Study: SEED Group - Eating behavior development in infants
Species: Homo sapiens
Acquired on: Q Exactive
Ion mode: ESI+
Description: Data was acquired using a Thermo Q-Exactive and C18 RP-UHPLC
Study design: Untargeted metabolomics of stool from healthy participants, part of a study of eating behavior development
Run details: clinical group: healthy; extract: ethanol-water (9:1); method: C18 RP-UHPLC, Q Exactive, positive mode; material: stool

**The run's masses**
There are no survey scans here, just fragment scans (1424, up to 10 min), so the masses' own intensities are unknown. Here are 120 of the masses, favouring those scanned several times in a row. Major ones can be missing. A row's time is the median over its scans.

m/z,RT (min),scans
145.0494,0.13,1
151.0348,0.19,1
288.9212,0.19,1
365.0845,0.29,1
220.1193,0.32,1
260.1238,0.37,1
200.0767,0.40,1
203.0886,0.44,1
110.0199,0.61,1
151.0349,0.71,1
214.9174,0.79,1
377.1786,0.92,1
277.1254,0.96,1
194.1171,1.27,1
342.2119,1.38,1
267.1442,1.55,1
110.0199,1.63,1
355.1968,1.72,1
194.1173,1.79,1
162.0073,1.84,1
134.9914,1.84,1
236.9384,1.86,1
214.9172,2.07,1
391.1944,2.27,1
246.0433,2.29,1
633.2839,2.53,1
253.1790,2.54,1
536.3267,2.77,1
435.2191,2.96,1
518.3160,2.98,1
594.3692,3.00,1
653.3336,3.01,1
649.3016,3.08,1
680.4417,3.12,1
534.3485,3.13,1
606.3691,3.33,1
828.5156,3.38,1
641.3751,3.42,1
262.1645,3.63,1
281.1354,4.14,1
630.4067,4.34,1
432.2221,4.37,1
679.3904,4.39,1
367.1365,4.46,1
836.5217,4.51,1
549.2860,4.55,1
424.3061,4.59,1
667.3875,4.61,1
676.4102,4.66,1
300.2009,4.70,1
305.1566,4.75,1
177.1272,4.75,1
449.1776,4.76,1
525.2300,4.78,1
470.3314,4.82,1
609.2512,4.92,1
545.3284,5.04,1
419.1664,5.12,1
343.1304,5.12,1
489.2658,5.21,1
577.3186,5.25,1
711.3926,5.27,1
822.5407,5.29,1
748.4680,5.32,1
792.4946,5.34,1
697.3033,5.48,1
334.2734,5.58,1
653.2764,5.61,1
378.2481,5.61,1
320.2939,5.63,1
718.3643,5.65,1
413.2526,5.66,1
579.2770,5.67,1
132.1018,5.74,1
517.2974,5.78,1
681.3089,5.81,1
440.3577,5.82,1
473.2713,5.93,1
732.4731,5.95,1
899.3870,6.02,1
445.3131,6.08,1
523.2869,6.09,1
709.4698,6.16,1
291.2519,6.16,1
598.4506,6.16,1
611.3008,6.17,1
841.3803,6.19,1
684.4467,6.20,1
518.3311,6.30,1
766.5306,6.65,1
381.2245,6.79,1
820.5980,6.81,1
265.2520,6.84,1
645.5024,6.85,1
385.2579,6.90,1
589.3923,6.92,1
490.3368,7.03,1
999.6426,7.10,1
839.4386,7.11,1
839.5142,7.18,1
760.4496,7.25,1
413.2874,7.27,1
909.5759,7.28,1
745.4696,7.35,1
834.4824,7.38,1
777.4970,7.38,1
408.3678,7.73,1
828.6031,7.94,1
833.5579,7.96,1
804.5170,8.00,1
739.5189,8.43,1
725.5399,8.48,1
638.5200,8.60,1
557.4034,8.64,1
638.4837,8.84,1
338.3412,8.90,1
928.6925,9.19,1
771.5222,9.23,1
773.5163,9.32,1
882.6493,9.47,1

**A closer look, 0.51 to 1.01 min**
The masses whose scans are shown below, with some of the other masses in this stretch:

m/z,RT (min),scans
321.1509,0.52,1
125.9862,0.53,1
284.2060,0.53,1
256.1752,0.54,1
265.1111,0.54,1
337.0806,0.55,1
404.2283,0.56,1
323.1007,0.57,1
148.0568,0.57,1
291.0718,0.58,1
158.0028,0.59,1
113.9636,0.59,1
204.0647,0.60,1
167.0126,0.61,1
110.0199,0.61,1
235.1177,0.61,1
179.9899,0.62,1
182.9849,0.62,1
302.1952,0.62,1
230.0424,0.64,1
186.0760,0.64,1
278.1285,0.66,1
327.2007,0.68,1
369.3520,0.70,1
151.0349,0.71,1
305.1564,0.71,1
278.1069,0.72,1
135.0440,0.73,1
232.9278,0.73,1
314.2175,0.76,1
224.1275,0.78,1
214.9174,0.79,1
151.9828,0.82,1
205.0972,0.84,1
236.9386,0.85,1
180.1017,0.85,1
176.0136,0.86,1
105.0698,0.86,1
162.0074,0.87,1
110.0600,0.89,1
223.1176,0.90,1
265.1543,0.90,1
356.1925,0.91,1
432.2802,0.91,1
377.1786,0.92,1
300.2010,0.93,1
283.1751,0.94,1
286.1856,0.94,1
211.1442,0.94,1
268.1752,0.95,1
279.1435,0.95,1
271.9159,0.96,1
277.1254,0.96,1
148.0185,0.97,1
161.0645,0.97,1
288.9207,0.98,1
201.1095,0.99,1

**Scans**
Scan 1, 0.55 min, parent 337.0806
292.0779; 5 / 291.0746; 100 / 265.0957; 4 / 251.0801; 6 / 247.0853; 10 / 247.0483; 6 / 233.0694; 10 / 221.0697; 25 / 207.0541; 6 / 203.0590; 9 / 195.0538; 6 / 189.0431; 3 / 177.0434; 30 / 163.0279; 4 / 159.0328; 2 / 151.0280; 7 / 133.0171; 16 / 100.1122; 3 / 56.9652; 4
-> Reads as metal adduct ion.

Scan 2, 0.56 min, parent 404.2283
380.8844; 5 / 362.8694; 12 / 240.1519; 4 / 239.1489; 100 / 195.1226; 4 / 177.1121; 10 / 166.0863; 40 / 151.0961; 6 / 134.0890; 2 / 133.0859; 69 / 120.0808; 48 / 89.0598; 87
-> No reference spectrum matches. Formula candidates: C19H34NO8+, score 0.60. The first would be C19H30O8 as [M+NH4]+. Assuming C19H34NO8+: fragment formulas: 239.1489 C10H23O6+, 195.1226 C8H19O5+, 177.1121 C8H17O4+, 166.0863 C9H12NO2+, 151.0961 C6H15O4+, 89.0598 C4H9O2+.

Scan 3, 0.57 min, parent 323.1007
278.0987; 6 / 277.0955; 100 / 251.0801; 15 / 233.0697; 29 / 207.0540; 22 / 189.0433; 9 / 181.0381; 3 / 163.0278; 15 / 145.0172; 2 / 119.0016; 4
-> Reads as metal adduct ion.

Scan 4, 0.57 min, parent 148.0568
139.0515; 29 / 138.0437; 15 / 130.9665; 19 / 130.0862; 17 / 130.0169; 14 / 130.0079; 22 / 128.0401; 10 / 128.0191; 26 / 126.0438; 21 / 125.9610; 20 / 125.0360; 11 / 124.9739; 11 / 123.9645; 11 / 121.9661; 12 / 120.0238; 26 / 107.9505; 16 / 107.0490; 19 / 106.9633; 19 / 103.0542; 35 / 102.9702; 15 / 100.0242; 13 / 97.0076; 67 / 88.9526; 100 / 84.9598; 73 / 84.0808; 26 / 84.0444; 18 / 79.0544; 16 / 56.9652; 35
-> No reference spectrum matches. No confident formula.

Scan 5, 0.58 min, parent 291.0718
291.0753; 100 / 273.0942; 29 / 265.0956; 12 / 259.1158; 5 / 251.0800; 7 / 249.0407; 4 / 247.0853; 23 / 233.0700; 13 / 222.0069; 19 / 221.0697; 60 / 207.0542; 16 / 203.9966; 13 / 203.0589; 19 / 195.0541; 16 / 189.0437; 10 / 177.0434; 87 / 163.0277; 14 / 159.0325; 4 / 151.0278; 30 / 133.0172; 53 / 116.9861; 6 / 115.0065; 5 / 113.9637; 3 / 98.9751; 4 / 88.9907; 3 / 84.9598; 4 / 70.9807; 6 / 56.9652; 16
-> Reads as calcium adduct ion (CaC8H20O7Na+).

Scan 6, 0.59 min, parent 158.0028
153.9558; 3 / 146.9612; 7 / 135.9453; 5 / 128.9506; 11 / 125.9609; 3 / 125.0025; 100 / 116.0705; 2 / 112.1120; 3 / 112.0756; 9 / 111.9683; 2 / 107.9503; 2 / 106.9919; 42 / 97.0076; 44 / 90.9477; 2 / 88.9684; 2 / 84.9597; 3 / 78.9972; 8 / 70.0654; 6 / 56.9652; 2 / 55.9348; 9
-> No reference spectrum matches. No confident formula.

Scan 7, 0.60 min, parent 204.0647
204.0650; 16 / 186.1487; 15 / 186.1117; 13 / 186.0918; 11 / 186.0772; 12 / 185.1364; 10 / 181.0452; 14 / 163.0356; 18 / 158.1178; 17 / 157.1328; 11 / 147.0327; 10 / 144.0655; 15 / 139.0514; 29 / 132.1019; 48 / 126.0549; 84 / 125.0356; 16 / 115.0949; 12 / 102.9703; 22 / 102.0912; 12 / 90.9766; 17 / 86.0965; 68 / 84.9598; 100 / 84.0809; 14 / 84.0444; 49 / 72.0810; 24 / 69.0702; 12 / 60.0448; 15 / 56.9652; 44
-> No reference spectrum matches. No confident formula. Fragments with one fitting formula: 126.0549 C6H8NO2+, 84.0809 C5H10N+, 84.0444 C4H6NO+, 69.0702 C5H9+, 60.0448 C2H6NO+. Possible markers: 84.0444 (glutamate or glutamine fragment).

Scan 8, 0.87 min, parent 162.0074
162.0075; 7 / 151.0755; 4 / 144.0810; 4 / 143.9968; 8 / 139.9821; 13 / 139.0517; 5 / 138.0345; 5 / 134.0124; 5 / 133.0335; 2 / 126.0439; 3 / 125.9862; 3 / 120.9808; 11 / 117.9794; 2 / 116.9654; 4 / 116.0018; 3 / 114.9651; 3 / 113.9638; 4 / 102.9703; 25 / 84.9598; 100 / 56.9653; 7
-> Reads as metal adduct ion.

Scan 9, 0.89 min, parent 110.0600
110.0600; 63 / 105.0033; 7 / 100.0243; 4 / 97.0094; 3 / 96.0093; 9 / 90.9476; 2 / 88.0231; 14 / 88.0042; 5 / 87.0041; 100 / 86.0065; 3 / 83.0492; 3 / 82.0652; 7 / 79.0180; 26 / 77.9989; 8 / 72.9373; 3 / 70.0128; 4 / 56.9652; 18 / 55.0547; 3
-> Best ion formula, uncertain: C6H8NO+. A better scan would help confirm this. Much of the strong signal is not assigned to this ion.

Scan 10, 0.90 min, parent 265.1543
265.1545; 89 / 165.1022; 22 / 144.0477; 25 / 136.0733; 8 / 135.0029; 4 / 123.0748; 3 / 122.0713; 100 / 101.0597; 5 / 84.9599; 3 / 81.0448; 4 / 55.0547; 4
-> Composition C14H21N2O3+; not identified further. A better scan would help confirm this.

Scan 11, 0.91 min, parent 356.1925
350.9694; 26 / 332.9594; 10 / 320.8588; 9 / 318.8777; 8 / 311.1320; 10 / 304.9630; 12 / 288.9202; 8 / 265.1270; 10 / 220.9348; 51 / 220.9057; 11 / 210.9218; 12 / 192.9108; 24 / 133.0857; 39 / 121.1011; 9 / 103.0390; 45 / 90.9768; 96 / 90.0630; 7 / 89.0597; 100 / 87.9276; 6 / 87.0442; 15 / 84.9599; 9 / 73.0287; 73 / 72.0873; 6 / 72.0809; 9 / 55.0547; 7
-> Best ion formula, uncertain: C14H30NO9+.
Assigned peaks: 311.1320: C12H23O9+ (loss of C2H7N); 265.1270: C11H21O7+ (loss of C3H9NO2); 121.1011: C9H13+; 103.0390: C4H7O3+; 89.0597: C4H9O2+; 87.0442: C4H7O2+; 73.0287: C3H5O2+; 55.0547: C4H7+
Chance of each structure for C14H26O9 [M+NH4]+: CCOC(=O)COCCOCCOCCOCCOCC(=O)O (0.11); something else (0.89)

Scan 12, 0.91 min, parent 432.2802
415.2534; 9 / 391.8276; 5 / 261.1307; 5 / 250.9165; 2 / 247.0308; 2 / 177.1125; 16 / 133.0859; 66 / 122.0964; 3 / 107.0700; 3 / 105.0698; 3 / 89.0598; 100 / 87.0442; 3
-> Likely Nonaethylene glycol, OCCOCCOCCOCCOCCOCCOCCOCCOCCO (C18H38O10, [M+NH4]+).
Assigned peaks: 415.2534: C18H39O10+ (loss of NH3); 177.1125: C8H17O4+ (*CCOCCOCCOCCO); 89.0598: C4H9O2+ (*CCOCCO)
Chance of each structure for C18H38O10 [M+NH4]+: Nonaethylene glycol, OCCOCCOCCOCCOCCOCCOCCOCCOCCO (0.87); something else (0.13)

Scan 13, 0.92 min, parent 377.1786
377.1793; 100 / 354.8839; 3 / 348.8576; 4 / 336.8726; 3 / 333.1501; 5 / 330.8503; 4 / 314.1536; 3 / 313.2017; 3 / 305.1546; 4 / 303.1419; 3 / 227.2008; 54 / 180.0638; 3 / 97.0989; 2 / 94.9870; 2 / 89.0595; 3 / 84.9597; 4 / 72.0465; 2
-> Best ion formula, uncertain: C15H30NaO9+. This ion alone may not settle the call.
Assigned peaks: 377.1793: precursor; 333.1501: C13H26NaO8+ (loss of C2H4O); 303.1419: C12H24NaO7+ (loss of C3H6O2); 89.0595: C4H9O2+

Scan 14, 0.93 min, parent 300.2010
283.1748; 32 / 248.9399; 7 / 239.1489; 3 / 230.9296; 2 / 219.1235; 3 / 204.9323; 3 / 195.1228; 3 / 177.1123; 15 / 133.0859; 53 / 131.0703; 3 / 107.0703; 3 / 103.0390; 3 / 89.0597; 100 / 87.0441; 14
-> C12H26O7, seen as [M+NH4]+; assigned to Hexaethylene glycol, OCCOCCOCCOCCOCCOCCO.
Assigned peaks: 283.1748: C12H27O7+ (loss of NH3); 89.0597: C4H9O2+ (*CCOCCO); 87.0441: C4H7O2+
Chance of each structure for C12H26O7 [M+NH4]+: Hexaethylene glycol, OCCOCCOCCOCCOCCOCCO (0.93); something else (0.07)

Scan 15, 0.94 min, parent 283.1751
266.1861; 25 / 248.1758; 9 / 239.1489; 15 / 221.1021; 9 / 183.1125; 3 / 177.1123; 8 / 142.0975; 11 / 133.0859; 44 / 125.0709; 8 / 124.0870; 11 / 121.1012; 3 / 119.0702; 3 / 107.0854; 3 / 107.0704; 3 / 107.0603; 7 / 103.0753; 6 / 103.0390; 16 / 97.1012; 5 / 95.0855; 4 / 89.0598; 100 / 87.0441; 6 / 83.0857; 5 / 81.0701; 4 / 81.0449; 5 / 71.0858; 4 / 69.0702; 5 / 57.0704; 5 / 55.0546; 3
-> Comes out with scan 14, and the two masses fit one molecule, C12H26O7, as [M+NH4]+ there and [M+H]+ here. Tentatively Hexaethylene glycol, OCCOCCOCCOCCOCCOCCO (C12H26O7, [M+H]+).
Assigned peaks: 239.1489: C10H23O6+ (loss of C2H4O); 221.1021: C9H17O6+; 177.1123: C8H17O4+; 103.0753: C5H11O2+; 103.0390: C4H7O3+; 97.1012: C7H13+; 89.0598: C4H9O2+; 87.0441: C4H7O2+; 83.0857: C6H11+; 81.0701: C6H9+; 69.0702: C5H9+; 57.0704: C4H9+
Chance of each structure for C12H26O7 [M+H]+: Hexaethylene glycol, OCCOCCOCCOCCOCCOCCO (0.57); CC(OCCOCCO)OC(C)OCCOCCO (0.05); COCC(OC)OCCOCCOCCOCCO (0.04); something else (0.34)

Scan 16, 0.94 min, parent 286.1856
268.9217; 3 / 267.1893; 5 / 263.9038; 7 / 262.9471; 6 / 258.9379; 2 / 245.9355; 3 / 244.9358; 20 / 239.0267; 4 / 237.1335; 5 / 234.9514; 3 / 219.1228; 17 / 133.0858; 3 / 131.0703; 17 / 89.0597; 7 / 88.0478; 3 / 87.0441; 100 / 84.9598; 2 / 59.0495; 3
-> Best ion formula, uncertain: C11H28NO7+.
Assigned peaks: 237.1335: C10H21O6+; 219.1228: C10H19O5+; 131.0703: C6H11O3+; 89.0597: C4H9O2+; 87.0441: C4H7O2+
Chance of each structure for C11H24O7 [M+NH4]+: COC(O)COCCOCCOCCOCCO (0.47); something else (0.53)

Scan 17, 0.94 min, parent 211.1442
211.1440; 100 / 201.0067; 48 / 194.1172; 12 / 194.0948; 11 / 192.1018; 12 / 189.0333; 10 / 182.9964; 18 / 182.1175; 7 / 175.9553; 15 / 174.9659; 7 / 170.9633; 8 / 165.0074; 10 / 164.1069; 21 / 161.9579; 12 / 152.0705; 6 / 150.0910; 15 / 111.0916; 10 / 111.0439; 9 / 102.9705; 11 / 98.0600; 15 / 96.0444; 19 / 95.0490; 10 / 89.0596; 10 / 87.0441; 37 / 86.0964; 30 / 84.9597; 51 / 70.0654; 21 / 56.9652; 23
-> Composition C11H19N2O2+; not identified further.

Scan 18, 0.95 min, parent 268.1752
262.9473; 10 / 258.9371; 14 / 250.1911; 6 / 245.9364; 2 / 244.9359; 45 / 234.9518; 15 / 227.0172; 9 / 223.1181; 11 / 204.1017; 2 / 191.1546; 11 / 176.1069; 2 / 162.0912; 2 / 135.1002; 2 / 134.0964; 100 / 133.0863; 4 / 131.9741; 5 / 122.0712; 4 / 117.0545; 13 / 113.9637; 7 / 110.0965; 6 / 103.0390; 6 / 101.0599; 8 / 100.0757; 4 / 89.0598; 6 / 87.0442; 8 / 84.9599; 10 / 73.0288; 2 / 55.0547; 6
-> Best ion formula, uncertain: C11H26NO6+. The call may need more than this one scan.
Assigned peaks: 223.1181: C9H19O6+ (loss of C2H7N); 117.0545: C5H9O3+; 103.0390: C4H7O3+; 101.0599: C5H9O2+; 89.0598: C4H9O2+; 87.0442: C4H7O2+; 55.0547: C4H7+

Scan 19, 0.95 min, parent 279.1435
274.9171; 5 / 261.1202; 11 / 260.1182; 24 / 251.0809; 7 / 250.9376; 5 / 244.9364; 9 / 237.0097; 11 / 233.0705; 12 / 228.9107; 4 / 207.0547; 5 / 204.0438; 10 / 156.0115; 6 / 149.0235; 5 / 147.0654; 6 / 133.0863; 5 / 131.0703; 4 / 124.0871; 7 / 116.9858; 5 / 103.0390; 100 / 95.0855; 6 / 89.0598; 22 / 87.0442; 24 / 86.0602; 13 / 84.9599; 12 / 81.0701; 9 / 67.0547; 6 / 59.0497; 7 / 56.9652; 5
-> Likely formula C12H22O7 ([M+H]+, ion C12H23O7+). A better scan would help confirm this.
Assigned peaks: 149.0235: C8H5O3+; 147.0654: C6H11O4+; 131.0703: C6H11O3+; 103.0390: C4H7O3+; 95.0855: C7H11+; 89.0598: C4H9O2+; 87.0442: C4H7O2+; 81.0701: C6H9+; 67.0547: C5H7+; 59.0497: C3H7O+

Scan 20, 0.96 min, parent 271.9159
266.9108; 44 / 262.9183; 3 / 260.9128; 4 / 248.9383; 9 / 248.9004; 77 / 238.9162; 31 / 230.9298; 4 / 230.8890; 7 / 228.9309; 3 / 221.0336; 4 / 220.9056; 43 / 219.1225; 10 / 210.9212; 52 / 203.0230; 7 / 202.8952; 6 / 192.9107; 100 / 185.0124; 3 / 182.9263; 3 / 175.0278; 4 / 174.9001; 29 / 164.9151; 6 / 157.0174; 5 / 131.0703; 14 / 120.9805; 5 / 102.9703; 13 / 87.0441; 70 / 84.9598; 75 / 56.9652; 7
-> Reads as inorganic or metal-containing ion.

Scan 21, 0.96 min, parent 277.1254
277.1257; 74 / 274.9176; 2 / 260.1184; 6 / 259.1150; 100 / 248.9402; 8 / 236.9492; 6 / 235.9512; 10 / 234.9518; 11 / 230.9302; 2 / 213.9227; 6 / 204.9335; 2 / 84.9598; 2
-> Best ion formula, uncertain: C10H22NaO7+. This ion alone may not settle the call.
Assigned peaks: 277.1257: precursor; 259.1150: C10H20NaO6+ (loss of H2O)

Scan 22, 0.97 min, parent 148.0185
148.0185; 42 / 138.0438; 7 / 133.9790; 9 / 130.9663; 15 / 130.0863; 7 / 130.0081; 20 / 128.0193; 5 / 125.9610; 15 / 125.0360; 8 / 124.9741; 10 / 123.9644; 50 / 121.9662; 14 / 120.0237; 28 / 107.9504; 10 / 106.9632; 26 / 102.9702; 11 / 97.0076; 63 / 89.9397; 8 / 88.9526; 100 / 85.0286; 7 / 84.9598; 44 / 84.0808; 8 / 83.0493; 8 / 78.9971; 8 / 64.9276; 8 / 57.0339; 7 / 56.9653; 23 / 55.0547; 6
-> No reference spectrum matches. No confident formula. Mass differences fit H2O to 130.0081, CO to 120.0237. Fragments with one fitting formula: 85.0286 C4H5O2+, 83.0493 C5H7O+, 57.0339 C3H5O+.

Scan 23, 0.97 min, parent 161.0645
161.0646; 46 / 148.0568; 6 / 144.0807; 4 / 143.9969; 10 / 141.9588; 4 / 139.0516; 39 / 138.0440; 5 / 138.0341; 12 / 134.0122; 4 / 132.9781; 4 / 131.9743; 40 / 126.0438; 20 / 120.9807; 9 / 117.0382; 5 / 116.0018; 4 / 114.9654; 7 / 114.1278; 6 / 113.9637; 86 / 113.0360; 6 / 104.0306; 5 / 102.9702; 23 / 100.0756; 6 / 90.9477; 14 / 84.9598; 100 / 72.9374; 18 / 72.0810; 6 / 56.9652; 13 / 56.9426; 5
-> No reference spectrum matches. No confident formula.

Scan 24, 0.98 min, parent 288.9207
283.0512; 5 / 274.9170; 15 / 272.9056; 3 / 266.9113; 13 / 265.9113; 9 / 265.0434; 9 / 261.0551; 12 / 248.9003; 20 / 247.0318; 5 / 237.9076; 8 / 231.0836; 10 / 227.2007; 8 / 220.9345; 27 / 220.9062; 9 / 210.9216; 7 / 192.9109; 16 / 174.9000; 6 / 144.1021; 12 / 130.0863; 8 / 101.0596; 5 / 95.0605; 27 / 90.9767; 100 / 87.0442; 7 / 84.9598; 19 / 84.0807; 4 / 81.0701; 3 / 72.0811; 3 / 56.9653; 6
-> Reads as inorganic or metal-containing ion. A better scan would help confirm this.

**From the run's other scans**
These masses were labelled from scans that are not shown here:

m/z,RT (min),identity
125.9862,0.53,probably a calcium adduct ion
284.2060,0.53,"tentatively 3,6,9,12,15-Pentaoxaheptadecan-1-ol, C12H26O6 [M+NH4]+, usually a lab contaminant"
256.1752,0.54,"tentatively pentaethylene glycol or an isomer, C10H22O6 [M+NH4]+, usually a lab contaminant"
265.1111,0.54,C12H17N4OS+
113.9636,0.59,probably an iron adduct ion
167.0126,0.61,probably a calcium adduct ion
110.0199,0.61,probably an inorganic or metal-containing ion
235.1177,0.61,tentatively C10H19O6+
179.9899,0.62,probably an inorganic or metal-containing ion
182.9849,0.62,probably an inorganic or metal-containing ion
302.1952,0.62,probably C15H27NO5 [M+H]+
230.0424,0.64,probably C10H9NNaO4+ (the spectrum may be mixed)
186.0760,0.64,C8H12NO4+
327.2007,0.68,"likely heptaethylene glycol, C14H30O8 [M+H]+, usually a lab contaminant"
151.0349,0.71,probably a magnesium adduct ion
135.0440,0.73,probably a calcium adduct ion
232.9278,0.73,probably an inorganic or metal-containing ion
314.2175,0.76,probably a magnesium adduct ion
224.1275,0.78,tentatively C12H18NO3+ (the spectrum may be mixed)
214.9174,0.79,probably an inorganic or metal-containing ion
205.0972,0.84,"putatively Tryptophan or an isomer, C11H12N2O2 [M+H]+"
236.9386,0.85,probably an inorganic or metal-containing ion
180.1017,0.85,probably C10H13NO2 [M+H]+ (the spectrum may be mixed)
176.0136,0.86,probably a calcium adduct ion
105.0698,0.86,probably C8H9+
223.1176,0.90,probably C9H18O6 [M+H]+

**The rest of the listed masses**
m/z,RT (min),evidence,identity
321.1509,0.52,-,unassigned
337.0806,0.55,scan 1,probably a metal adduct ion
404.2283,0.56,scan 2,unassigned
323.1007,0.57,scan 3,probably a metal adduct ion
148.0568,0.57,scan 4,unassigned
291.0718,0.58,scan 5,probably a calcium adduct ion
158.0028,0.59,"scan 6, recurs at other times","unassigned (perhaps background, or a peak's tail)"
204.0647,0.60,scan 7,unassigned
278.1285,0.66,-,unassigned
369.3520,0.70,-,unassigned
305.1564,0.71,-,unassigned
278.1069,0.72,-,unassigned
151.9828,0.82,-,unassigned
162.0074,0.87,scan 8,probably a metal adduct ion
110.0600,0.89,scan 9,tentatively C6H8NO+ (the spectrum may be mixed)
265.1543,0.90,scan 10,probably C14H21N2O3+
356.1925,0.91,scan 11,tentatively C14H30NO9+
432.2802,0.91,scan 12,"likely Nonaethylene glycol, C18H38O10 [M+NH4]+, usually a lab contaminant"
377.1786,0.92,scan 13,tentatively C15H30NaO9+
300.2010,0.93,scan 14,"Hexaethylene glycol, C12H26O7 [M+NH4]+, usually a lab contaminant"
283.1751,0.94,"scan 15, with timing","probably [M+H]+ of the molecule that gives 300.2010 (Hexaethylene glycol), usually a lab contaminant"
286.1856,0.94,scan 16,tentatively C11H28NO7+
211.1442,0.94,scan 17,probably C11H19N2O2+
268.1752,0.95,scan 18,tentatively C11H26NO6+
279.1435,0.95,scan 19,probably C12H22O7 [M+H]+
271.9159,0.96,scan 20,probably an inorganic or metal-containing ion
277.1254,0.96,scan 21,tentatively C10H22NaO7+
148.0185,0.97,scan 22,unassigned
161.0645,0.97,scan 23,unassigned
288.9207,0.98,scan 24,probably an inorganic or metal-containing ion
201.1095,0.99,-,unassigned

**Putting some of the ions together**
- At 0.93 min, 2 masses probably come from one molecule, Hexaethylene glycol (C12H26O7), usually a lab contaminant: 300.2010 [M+NH4]+ and 283.1751 [M+H]+.